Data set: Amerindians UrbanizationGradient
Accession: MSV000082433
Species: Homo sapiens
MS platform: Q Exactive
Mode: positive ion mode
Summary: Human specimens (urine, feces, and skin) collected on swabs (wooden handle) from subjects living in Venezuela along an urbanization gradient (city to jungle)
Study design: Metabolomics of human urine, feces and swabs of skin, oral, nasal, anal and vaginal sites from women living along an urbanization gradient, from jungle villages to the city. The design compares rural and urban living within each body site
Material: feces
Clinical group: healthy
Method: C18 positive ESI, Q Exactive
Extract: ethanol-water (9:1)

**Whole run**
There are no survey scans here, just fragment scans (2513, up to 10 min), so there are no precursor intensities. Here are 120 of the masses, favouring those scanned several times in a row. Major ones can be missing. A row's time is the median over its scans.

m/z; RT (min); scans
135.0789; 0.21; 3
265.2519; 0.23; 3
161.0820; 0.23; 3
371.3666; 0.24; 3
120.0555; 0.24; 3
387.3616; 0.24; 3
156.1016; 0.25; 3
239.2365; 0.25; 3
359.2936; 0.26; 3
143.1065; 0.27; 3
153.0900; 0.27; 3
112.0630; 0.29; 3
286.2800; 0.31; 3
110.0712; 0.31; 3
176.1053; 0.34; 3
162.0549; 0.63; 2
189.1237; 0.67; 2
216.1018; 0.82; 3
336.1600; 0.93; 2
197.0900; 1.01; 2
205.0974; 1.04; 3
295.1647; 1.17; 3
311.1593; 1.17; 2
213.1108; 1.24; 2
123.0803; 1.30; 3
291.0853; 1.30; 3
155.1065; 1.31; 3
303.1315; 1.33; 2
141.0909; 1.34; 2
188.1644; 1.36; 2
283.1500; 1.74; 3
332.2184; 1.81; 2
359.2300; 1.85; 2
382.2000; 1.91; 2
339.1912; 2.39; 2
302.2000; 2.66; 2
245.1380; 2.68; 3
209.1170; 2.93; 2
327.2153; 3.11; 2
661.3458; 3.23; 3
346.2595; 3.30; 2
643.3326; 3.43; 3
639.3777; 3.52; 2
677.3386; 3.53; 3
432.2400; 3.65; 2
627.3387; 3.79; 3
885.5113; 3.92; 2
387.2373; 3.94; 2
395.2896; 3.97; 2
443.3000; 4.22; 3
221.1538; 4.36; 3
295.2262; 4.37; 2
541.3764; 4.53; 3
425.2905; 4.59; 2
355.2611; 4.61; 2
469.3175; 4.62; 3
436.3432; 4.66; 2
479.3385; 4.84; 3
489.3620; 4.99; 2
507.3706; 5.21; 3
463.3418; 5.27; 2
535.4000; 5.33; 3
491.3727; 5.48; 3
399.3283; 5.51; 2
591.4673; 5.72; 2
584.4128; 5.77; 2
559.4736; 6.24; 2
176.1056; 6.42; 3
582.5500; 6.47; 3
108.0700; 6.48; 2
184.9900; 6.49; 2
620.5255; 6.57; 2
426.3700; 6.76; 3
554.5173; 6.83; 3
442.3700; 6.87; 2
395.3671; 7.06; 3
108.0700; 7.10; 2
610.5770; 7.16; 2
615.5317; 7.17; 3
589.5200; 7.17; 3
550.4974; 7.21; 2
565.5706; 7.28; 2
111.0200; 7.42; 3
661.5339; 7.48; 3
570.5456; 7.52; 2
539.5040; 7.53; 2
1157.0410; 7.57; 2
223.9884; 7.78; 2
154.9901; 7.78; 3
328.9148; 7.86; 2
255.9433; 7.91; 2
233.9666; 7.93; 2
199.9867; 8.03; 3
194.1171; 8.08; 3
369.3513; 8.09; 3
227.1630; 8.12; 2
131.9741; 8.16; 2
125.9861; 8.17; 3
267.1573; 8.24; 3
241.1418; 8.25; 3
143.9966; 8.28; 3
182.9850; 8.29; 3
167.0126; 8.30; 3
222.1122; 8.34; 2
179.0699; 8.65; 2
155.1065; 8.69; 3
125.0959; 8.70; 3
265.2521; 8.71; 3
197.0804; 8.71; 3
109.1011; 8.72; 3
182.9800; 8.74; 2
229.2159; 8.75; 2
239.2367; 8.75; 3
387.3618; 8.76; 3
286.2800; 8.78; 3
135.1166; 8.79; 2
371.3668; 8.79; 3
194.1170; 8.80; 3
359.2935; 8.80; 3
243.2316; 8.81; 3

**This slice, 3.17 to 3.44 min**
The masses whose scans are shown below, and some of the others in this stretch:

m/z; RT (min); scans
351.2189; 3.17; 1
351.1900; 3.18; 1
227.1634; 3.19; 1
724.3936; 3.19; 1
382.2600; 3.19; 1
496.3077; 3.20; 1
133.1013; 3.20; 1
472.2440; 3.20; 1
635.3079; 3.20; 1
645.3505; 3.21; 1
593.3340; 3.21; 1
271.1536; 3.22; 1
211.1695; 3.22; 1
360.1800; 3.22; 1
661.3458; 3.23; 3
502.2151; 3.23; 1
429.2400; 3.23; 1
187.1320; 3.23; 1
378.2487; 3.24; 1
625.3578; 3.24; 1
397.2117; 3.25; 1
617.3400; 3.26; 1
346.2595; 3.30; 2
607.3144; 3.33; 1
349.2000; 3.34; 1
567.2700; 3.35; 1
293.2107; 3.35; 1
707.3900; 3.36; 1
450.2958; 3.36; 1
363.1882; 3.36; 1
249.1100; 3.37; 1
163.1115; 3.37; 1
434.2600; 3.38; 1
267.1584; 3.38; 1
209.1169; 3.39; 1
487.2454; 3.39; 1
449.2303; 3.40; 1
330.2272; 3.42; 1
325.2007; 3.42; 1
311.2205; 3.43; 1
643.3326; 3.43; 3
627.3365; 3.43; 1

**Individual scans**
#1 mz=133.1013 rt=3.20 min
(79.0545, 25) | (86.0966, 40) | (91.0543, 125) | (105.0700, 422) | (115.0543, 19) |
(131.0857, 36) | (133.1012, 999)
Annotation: Ion formula C10H13+; adduct and structure open. Likely class: Benzene and substituted derivatives.
Fragment ions:
- 79.0545 C6H7+ (C4H6 lost)
- 91.0543 C7H7+ (C3H6 lost)
- 105.0700 C8H9+ (C2H4 lost)

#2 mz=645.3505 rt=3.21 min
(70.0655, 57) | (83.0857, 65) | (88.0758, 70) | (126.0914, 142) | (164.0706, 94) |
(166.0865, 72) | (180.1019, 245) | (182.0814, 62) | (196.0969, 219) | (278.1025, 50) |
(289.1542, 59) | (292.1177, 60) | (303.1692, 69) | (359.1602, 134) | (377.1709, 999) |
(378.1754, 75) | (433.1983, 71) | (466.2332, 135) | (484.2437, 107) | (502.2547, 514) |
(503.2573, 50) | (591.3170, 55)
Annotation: C33H49N4O9+; most likely C33H48N4O9 as [M+H]+. No structure assigned.
Fragment ions:
- 70.0655 C4H8N+
- 83.0857 C6H11+
- 88.0758 C4H10NO+
- 126.0914 C7H12NO+
- 164.0706 C9H10NO2+
- 166.0865 C9H12NO2+
- 180.1019 C10H14NO2+
- 182.0814 C9H12NO3+
- 196.0969 C10H14NO3+
- 278.1025 C14H16NO5+
- 289.1542 C16H21N2O3+
- 292.1177 C15H18NO5+
- 303.1692 C17H23N2O3+
- 359.1602 C19H23N2O5+
- 377.1709 C19H25N2O6+
- 433.1983 C22H29N2O7+
- 466.2332 C26H32N3O5+
- 484.2437 C26H34N3O6+
- 502.2547 C26H36N3O7+
- 591.3170 C33H43N4O6+ (3 H2O lost)

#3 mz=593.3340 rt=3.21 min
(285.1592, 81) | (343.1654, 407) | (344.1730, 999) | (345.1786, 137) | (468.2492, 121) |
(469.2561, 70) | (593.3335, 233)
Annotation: C33H45N4O6+; most likely C33H44N4O6 as [M+H]+. No structure assigned.
Candidates for C33H44N4O6 [M+H]+, with the chance of each:
- 16% CCC1=C(C)C(Cc2[nH]c(C=C3N=C(CC4NC(=O)C(C)C4CC)C(C)=C3CCC(=O)O)c(CCC(=O)O)c2C)NC1=O (in silico)
- 84% something else
Fragment ions:
- 285.1592 C17H21N2O2+
- 343.1654 C19H23N2O4+
- 468.2492 C26H34N3O5+
- 469.2561 C28H37O6+
- 593.3335 precursor

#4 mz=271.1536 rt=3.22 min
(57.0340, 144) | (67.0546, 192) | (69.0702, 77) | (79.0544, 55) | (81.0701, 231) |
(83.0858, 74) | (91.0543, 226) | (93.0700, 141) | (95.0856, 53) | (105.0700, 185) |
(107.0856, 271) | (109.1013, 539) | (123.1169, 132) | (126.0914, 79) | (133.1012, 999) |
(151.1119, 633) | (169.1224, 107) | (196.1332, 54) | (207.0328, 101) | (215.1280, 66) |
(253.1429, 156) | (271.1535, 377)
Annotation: Ion formula C14H23O5+; adduct and structure open.
Fragment ions:
- 57.0340 C3H5O+
- 67.0546 C5H7+
- 69.0702 C5H9+
- 79.0544 C6H7+
- 81.0701 C6H9+
- 83.0858 C6H11+
- 91.0543 C7H7+
- 93.0700 C7H9+
- 95.0856 C7H11+
- 105.0700 C8H9+
- 107.0856 C8H11+
- 109.1013 C8H13+
- 123.1169 C9H15+
- 151.1119 C10H15O+
- 169.1224 C10H17O2+
- 215.1280 C11H19O4+ (C3H4O lost)
- 253.1429 C14H21O4+ (H2O lost)
- 271.1535 precursor

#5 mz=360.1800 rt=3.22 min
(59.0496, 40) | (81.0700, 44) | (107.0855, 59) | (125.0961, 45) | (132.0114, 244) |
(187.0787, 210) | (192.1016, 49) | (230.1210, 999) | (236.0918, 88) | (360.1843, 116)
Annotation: Best ion formula, uncertain: C17H30NO5S+.
Fragment ions:
- 59.0496 C3H7O+
- 81.0700 C6H9+
- 107.0855 C8H11+
- 125.0961 C8H13O+
- 132.0114 C4H6NO2S+
- 187.0787 C9H15O2S+
- 192.1016 C11H14NO2+
- 230.1210 C11H20NO2S+
- 360.1843 precursor

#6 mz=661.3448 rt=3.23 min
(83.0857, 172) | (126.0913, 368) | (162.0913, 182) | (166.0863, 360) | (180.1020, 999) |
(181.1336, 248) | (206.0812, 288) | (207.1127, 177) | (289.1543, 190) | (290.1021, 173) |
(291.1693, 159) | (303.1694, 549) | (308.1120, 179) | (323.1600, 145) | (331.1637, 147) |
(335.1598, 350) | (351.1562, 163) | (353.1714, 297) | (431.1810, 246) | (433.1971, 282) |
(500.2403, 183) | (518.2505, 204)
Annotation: Best ion formula, uncertain: C33H49N4O10+.
Fragment ions:
- 83.0857 C6H11+
- 126.0913 C7H12NO+
- 162.0913 C10H12NO+
- 166.0863 C9H12NO2+
- 180.1020 C10H14NO2+
- 181.1336 C10H17N2O+
- 206.0812 C11H12NO3+
- 207.1127 C11H15N2O2+
- 289.1543 C16H21N2O3+
- 290.1021 C15H16NO5+
- 291.1693 C16H23N2O3+
- 303.1694 C17H23N2O3+
- 308.1120 C15H18NO6+
- 323.1600 C16H23N2O5+
- 335.1598 C17H23N2O5+
- 351.1562 C17H23N2O6+
- 353.1714 C17H25N2O6+
- 431.1810 C22H27N2O7+
- 433.1971 C22H29N2O7+

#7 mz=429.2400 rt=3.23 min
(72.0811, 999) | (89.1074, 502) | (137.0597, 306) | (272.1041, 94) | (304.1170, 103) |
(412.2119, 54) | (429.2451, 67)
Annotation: By mass alone: 89.1074 C4H13N2+, 72.0811 C4H10N+. Candidate ion formulas, none certain: C24H33N2O5+ 0.24.

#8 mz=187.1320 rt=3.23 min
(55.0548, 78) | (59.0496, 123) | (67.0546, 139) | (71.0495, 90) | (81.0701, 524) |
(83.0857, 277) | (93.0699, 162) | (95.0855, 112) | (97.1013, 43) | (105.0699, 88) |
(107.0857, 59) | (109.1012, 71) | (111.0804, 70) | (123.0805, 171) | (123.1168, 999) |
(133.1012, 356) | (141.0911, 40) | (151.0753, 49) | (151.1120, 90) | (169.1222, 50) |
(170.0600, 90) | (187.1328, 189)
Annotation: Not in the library, but it fragments like 3-hydroxy-8-undecenoic acid (CCC=CCCCCC(O)CC(=O)O) offset by -14.0157 = -CH2. Likely C10H18O3, observed as [M+H]+. The link is tentative.
Fragment ions:
- 55.0548 C4H7+
- 59.0496 C3H7O+
- 67.0546 C5H7+
- 71.0495 C4H7O+
- 81.0701 C6H9+
- 83.0857 C6H11+
- 93.0699 C7H9+
- 95.0855 C7H11+ (C3H8O3 lost)
- 97.1013 C7H13+ (C3H6O3 lost)
- 105.0699 C8H9+
- 107.0857 C8H11+
- 109.1012 C8H13+ (C2H6O3 lost)
- 123.0805 C8H11O+
- 123.1168 C9H15+ (CH2O2 + H2O lost)
- 151.1120 C10H15O+ (2 H2O lost)
- 169.1222 C10H17O2+ (H2O lost)
- 187.1328 precursor

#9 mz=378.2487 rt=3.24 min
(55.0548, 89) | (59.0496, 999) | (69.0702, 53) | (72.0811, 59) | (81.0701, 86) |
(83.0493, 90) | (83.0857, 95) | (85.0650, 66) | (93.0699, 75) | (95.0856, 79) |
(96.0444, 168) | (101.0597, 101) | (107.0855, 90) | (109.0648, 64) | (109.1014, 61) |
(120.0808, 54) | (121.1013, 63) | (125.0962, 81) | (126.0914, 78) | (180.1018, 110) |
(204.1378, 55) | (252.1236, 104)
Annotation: C18H36NO7+; most likely C18H32O7 as [M+NH4]+. No structure assigned.
Fragment ions:
- 55.0548 C4H7+
- 59.0496 C3H7O+
- 69.0702 C5H9+
- 81.0701 C6H9+
- 83.0493 C5H7O+
- 83.0857 C6H11+
- 85.0650 C5H9O+
- 93.0699 C7H9+
- 95.0856 C7H11+
- 101.0597 C5H9O2+
- 107.0855 C8H11+
- 109.0648 C7H9O+
- 109.1014 C8H13+
- 125.0962 C8H13O+
- 180.1018 C10H14NO2+
- 204.1378 C13H18NO+

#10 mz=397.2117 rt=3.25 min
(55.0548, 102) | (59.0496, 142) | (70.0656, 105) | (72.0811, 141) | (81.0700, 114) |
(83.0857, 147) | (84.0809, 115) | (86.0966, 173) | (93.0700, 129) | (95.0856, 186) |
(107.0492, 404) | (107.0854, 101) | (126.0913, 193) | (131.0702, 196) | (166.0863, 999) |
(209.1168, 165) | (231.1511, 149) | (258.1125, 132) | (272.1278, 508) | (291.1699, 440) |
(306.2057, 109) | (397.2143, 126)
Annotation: Best ion formula, uncertain: C23H29N2O4+.
Fragment ions:
- 55.0548 C4H7+
- 59.0496 C3H7O+
- 70.0656 C4H8N+
- 72.0811 C4H10N+
- 81.0700 C6H9+
- 83.0857 C6H11+
- 84.0809 C5H10N+
- 86.0966 C5H12N+
- 93.0700 C7H9+
- 95.0856 C7H11+
- 107.0492 C7H7O+
- 107.0854 C8H11+
- 126.0913 C7H12NO+
- 131.0702 C6H11O3+
- 166.0863 C9H12NO2+
- 209.1168 C12H17O3+
- 258.1125 C15H16NO3+
- 272.1278 C16H18NO3+
- 291.1699 C16H23N2O3+
- 397.2143 precursor

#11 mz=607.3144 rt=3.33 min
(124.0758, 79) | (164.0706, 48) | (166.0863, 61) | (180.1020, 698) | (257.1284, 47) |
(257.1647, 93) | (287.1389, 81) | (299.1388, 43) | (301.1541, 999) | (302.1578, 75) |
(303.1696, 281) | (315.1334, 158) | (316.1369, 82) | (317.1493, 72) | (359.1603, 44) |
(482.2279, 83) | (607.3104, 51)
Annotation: C33H43N4O7+; most likely C33H42N4O7 as [M+H]+. No structure assigned. Likely class: Tetrapyrroles and derivatives. A better scan would help confirm this.
Fragment ions:
- 124.0758 C7H10NO+
- 164.0706 C9H10NO2+
- 166.0863 C9H12NO2+
- 180.1020 C10H14NO2+
- 257.1284 C15H17N2O2+
- 257.1647 C16H21N2O+
- 287.1389 C16H19N2O3+
- 299.1388 C17H19N2O3+
- 301.1541 C17H21N2O3+
- 303.1696 C17H23N2O3+
- 315.1334 C17H19N2O4+
- 317.1493 C17H21N2O4+
- 359.1603 C19H23N2O5+
- 482.2279 C26H32N3O6+
- 607.3104 precursor

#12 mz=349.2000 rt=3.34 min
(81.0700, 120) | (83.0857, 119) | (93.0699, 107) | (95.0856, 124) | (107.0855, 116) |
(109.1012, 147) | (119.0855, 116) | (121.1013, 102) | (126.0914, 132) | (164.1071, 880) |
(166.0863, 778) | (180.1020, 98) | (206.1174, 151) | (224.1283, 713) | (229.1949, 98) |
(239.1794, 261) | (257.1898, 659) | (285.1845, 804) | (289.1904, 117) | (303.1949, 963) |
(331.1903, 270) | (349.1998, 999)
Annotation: Ion formula C20H29O5+; adduct and structure open. A better scan would help confirm this.
Fragment ions:
- 81.0700 C6H9+
- 83.0857 C6H11+
- 93.0699 C7H9+
- 95.0856 C7H11+
- 107.0855 C8H11+
- 109.1012 C8H13+
- 119.0855 C9H11+
- 229.1949 C17H25+
- 239.1794 C18H23+
- 257.1898 C18H25O+ (C2H4O4 lost)
- 285.1845 C19H25O2+ (CH2O2 + H2O lost)
- 303.1949 C19H27O3+ (CH2O2 lost)
- 331.1903 C20H27O4+ (H2O lost)
- 349.1998 precursor

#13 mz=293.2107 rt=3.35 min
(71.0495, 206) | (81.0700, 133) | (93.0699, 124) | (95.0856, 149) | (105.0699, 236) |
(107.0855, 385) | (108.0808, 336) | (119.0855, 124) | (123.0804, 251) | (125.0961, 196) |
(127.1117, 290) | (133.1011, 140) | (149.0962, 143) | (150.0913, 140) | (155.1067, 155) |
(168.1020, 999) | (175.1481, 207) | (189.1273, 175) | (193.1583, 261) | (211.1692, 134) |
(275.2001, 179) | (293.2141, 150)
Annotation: C18H29O3+; most likely C18H28O3 as [M+H]+. No structure assigned.
Fragment ions:
- 71.0495 C4H7O+
- 81.0700 C6H9+
- 93.0699 C7H9+
- 95.0856 C7H11+
- 105.0699 C8H9+
- 107.0855 C8H11+
- 119.0855 C9H11+
- 123.0804 C8H11O+
- 125.0961 C8H13O+
- 127.1117 C8H15O+
- 149.0962 C10H13O+
- 155.1067 C9H15O2+
- 175.1481 C13H19+
- 189.1273 C13H17O+
- 193.1583 C13H21O+
- 211.1692 C13H23O2+ (C5H6O lost)
- 275.2001 C18H27O2+ (H2O lost)
- 293.2141 precursor

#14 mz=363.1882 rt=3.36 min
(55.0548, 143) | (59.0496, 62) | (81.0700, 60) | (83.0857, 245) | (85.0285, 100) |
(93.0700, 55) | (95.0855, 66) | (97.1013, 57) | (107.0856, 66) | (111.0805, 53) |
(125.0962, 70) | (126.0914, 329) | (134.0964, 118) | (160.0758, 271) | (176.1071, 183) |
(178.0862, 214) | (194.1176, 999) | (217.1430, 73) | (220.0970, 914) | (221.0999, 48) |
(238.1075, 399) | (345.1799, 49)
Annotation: By mass alone: 134.0964 C9H12N+, 107.0856 C8H11+, 97.1013 C7H13+, 95.0855 C7H11+, 93.0700 C7H9+, 85.0285 C4H5O2+, 83.0857 C6H11+, 81.0700 C6H9+, 59.0496 C3H7O+, 55.0548 C4H7+. Candidate ion formulas, none certain: C14H27N4O7+ 0.18; C19H27N2O5+ 0.12.

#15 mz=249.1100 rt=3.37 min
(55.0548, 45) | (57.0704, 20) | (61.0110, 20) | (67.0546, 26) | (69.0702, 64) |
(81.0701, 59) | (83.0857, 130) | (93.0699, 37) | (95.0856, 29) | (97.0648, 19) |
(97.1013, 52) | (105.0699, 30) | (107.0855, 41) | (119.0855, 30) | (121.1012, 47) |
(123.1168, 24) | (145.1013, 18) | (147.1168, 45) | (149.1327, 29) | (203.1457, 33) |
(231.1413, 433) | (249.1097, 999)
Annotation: C12H18NaO4+; most likely C12H18O4 as [M+Na]+. No structure assigned.
Fragment ions:
- 55.0548 C4H7+
- 57.0704 C4H9+
- 67.0546 C5H7+
- 69.0702 C5H9+
- 81.0701 C6H9+
- 83.0857 C6H11+
- 93.0699 C7H9+
- 95.0856 C7H11+
- 97.0648 C6H9O+
- 97.1013 C7H13+
- 105.0699 C8H9+
- 107.0855 C8H11+
- 119.0855 C9H11+
- 123.1168 C9H15+
- 145.1013 C11H13+
- 147.1168 C11H15+
- 249.1097 precursor

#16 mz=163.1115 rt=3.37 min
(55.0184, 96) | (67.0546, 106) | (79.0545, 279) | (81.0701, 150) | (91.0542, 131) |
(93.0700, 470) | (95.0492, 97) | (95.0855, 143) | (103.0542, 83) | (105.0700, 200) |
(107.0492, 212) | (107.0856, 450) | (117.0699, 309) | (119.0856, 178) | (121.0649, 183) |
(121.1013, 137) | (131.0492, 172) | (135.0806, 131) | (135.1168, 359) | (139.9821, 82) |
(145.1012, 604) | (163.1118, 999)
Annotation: Ion formula C11H15O+; adduct and structure open.
Fragment ions:
- 55.0184 C3H3O+
- 67.0546 C5H7+ (C6H8O lost)
- 79.0545 C6H7+ (C5H8O lost)
- 81.0701 C6H9+ (C5H6O lost)
- 91.0542 C7H7+ (C4H8O lost)
- 93.0700 C7H9+ (C4H6O lost)
- 95.0492 C6H7O+ (C5H8 lost)
- 95.0855 C7H11+ (C4H4O lost)
- 103.0542 C8H7+ (C3H8O lost)
- 105.0700 C8H9+ (C3H6O lost)
- 107.0492 C7H7O+ (C4H8 lost)
- 107.0856 C8H11+ (C3H4O lost)
- 117.0699 C9H9+ (C2H6O lost)
- 119.0856 C9H11+ (C2H4O lost)
- 121.0649 C8H9O+ (C3H6 lost)
- 135.0806 C9H11O+ (C2H4 lost)
- 145.1012 C11H13+ (H2O lost)
- 163.1118 precursor

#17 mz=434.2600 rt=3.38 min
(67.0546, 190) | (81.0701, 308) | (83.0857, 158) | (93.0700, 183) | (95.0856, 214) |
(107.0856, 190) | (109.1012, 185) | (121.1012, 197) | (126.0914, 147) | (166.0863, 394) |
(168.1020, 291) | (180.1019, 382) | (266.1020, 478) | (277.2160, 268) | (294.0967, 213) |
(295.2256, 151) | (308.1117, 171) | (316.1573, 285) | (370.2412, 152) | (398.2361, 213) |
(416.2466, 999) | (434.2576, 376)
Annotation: C21H40NO6S+; most likely C21H39NO6S as [M+H]+. No structure assigned. A better scan would help confirm this.
Fragment ions:
- 67.0546 C5H7+
- 81.0701 C6H9+
- 83.0857 C6H11+
- 93.0700 C7H9+
- 95.0856 C7H11+
- 107.0856 C8H11+
- 109.1012 C8H13+
- 126.0914 C7H12NO+
- 166.0863 C9H12NO2+
- 168.1020 C9H14NO2+
- 180.1019 C10H14NO2+
- 277.2160 C18H29O2+
- 295.2256 C18H31O3+
- 316.1573 C15H26NO4S+
- 370.2412 C20H36NO3S+ (CH2O2 + H2O lost)
- 398.2361 C21H36NO4S+ (2 H2O lost)
- 416.2466 C21H38NO5S+ (H2O lost)
- 434.2576 precursor

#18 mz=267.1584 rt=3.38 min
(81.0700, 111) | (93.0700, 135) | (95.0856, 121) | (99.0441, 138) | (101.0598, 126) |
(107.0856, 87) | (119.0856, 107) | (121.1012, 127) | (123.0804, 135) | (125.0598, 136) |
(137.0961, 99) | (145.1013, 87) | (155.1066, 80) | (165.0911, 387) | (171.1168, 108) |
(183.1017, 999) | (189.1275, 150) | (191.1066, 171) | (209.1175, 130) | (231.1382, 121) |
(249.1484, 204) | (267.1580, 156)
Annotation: Ion formula C15H23O4+; adduct and structure open.
Fragment ions:
- 81.0700 C6H9+
- 93.0700 C7H9+
- 95.0856 C7H11+
- 99.0441 C5H7O2+
- 101.0598 C5H9O2+
- 107.0856 C8H11+
- 119.0856 C9H11+
- 123.0804 C8H11O+
- 125.0598 C7H9O2+
- 137.0961 C9H13O+
- 145.1013 C11H13+
- 155.1066 C9H15O2+
- 165.0911 C10H13O2+
- 171.1168 C13H15+
- 183.1017 C10H15O3+ (C5H8O lost)
- 189.1275 C13H17O+ (C2H6O3 lost)
- 191.1066 C12H15O2+ (C3H8O2 lost)
- 209.1175 C12H17O3+ (C3H6O lost)
- 231.1382 C15H19O2+ (2 H2O lost)
- 249.1484 C15H21O3+ (H2O lost)
- 267.1580 precursor

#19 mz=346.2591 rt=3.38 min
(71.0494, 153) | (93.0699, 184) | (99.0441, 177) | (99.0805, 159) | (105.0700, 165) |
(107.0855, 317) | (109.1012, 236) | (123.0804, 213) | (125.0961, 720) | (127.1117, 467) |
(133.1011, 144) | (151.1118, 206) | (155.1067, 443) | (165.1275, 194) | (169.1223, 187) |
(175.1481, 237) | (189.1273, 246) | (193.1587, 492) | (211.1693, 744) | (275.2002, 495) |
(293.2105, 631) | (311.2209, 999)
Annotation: C18H36NO5+; most likely C18H32O5 as [M+NH4]+. No structure assigned.
Fragment ions:
- 71.0494 C4H7O+
- 93.0699 C7H9+
- 99.0441 C5H7O2+
- 99.0805 C6H11O+
- 105.0700 C8H9+
- 107.0855 C8H11+
- 109.1012 C8H13+
- 123.0804 C8H11O+
- 125.0961 C8H13O+
- 127.1117 C8H15O+
- 151.1118 C10H15O+
- 155.1067 C9H15O2+
- 165.1275 C11H17O+
- 169.1223 C10H17O2+
- 175.1481 C13H19+
- 189.1273 C13H17O+
- 211.1693 C13H23O2+
- 275.2002 C18H27O2+
- 293.2105 C18H29O3+ (2 H2O + NH3 lost)
- 311.2209 C18H31O4+ (H2O + NH3 lost)

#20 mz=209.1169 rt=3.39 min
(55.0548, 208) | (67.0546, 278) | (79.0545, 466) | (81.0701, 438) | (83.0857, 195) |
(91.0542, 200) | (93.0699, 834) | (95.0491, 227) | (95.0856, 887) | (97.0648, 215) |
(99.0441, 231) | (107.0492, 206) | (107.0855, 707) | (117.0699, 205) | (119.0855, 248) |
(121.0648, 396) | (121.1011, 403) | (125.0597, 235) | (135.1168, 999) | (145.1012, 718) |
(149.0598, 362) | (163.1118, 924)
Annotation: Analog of Dihydroactinidiolide (CC1(C)CCCC2(C)OC(=O)C=C12); mass difference +27.9949, +CO. Likely C12H16O3, observed as [M+H]+. The link is tentative.
Fragment ions:
- 55.0548 C4H7+
- 67.0546 C5H7+
- 79.0545 C6H7+
- 81.0701 C6H9+
- 91.0542 C7H7+
- 93.0699 C7H9+
- 95.0491 C6H7O+
- 95.0856 C7H11+
- 97.0648 C6H9O+
- 107.0492 C7H7O+
- 107.0855 C8H11+
- 117.0699 C9H9+ (C3H8O3 lost)
- 119.0855 C9H11+ (C3H6O3 lost)
- 121.0648 C8H9O+ (C4H8O2 lost)
- 125.0597 C7H9O2+ (C5H8O lost)
- 145.1012 C11H13+ (CH2O2 + H2O lost)
- 149.0598 C9H9O2+ (C3H8O lost)
- 163.1118 C11H15O+ (CH2O2 lost)

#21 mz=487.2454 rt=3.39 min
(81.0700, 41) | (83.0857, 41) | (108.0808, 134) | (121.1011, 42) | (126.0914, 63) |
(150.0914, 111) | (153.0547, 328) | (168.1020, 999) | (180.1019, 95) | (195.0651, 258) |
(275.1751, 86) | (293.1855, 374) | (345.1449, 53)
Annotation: Best ion formula, uncertain: C26H40KO6+. This ion alone may not settle the call. Some main peaks are unassigned, so the spectrum may be mixed.

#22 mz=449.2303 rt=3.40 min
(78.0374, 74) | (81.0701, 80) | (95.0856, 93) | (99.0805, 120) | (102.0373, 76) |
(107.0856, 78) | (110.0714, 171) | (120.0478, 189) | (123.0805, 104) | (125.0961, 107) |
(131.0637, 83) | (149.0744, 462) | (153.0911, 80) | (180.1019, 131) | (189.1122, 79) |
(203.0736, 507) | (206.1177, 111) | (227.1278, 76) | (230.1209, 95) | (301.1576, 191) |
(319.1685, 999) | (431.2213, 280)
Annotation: C20H37N2O7S+; most likely C20H36N2O7S as [M+H]+. No structure assigned.
Candidates for C20H36N2O7S [M+H]+, with the chance of each:
- 14% CC(C)(CO)C(O)C(=O)NCCC(=O)NCCSC(=O)CCCCCCCC(=O)O (in silico)
- 86% something else
Fragment ions:
- 78.0374 C2H8NS+
- 81.0701 C6H9+
- 95.0856 C7H11+
- 99.0805 C6H11O+
- 102.0373 C4H8NS+
- 107.0856 C8H11+
- 120.0478 C4H10NOS+
- 123.0805 C8H11O+
- 125.0961 C8H13O+
- 131.0637 C5H11N2S+
- 149.0744 C5H13N2OS+
- 153.0911 C9H13O2+
- 180.1019 C10H14NO2+
- 189.1122 C9H17O4+
- 203.0736 C9H15O3S+
- 206.1177 C12H16NO2+
- 227.1278 C12H19O4+
- 230.1209 C11H20NO2S+
- 301.1576 C14H25N2O3S+
- 319.1685 C14H27N2O4S+
- 431.2213 C20H35N2O6S+ (H2O lost)

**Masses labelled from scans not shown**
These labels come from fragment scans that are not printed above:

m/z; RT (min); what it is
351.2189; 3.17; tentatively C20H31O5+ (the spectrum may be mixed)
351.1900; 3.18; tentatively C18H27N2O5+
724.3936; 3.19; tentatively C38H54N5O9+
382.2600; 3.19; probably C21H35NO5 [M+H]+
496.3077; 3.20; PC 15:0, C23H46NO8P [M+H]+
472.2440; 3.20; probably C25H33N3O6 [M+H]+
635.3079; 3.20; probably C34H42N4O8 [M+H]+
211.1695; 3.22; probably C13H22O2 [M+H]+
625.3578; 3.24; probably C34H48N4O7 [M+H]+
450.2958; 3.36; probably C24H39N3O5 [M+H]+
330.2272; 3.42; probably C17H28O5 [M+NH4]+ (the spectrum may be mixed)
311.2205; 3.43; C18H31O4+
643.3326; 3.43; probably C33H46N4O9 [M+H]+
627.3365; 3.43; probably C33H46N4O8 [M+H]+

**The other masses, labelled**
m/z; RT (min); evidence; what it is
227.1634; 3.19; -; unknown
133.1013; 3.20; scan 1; C10H13+
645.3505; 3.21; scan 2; probably C33H48N4O9 [M+H]+
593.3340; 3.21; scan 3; probably C33H44N4O6 [M+H]+
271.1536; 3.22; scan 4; C14H23O5+
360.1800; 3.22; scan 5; tentatively C17H30NO5S+
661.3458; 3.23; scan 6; tentatively C33H49N4O10+
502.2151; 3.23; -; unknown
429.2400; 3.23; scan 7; unknown
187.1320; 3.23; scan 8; probably C10H18O3 [M+H]+
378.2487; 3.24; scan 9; probably C18H32O7 [M+NH4]+
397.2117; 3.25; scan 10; tentatively C23H29N2O4+
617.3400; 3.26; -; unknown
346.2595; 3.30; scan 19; probably C18H32O5 [M+NH4]+
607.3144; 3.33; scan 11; probably C33H42N4O7 [M+H]+
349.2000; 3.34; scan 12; probably C20H29O5+
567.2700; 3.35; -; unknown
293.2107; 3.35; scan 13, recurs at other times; probably C18H28O3 [M+H]+ (perhaps background, or a peak's tail)
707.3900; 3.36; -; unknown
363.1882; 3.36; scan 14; unknown
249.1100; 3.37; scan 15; probably C12H18O4 [M+Na]+
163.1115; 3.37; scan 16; C11H15O+
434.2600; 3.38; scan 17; probably C21H39NO6S [M+H]+
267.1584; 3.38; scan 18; C15H23O4+
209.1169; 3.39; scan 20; probably C12H16O3 [M+H]+
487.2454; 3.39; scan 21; tentatively C26H40KO6+ (the spectrum may be mixed)
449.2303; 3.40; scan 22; probably C20H36N2O7S [M+H]+
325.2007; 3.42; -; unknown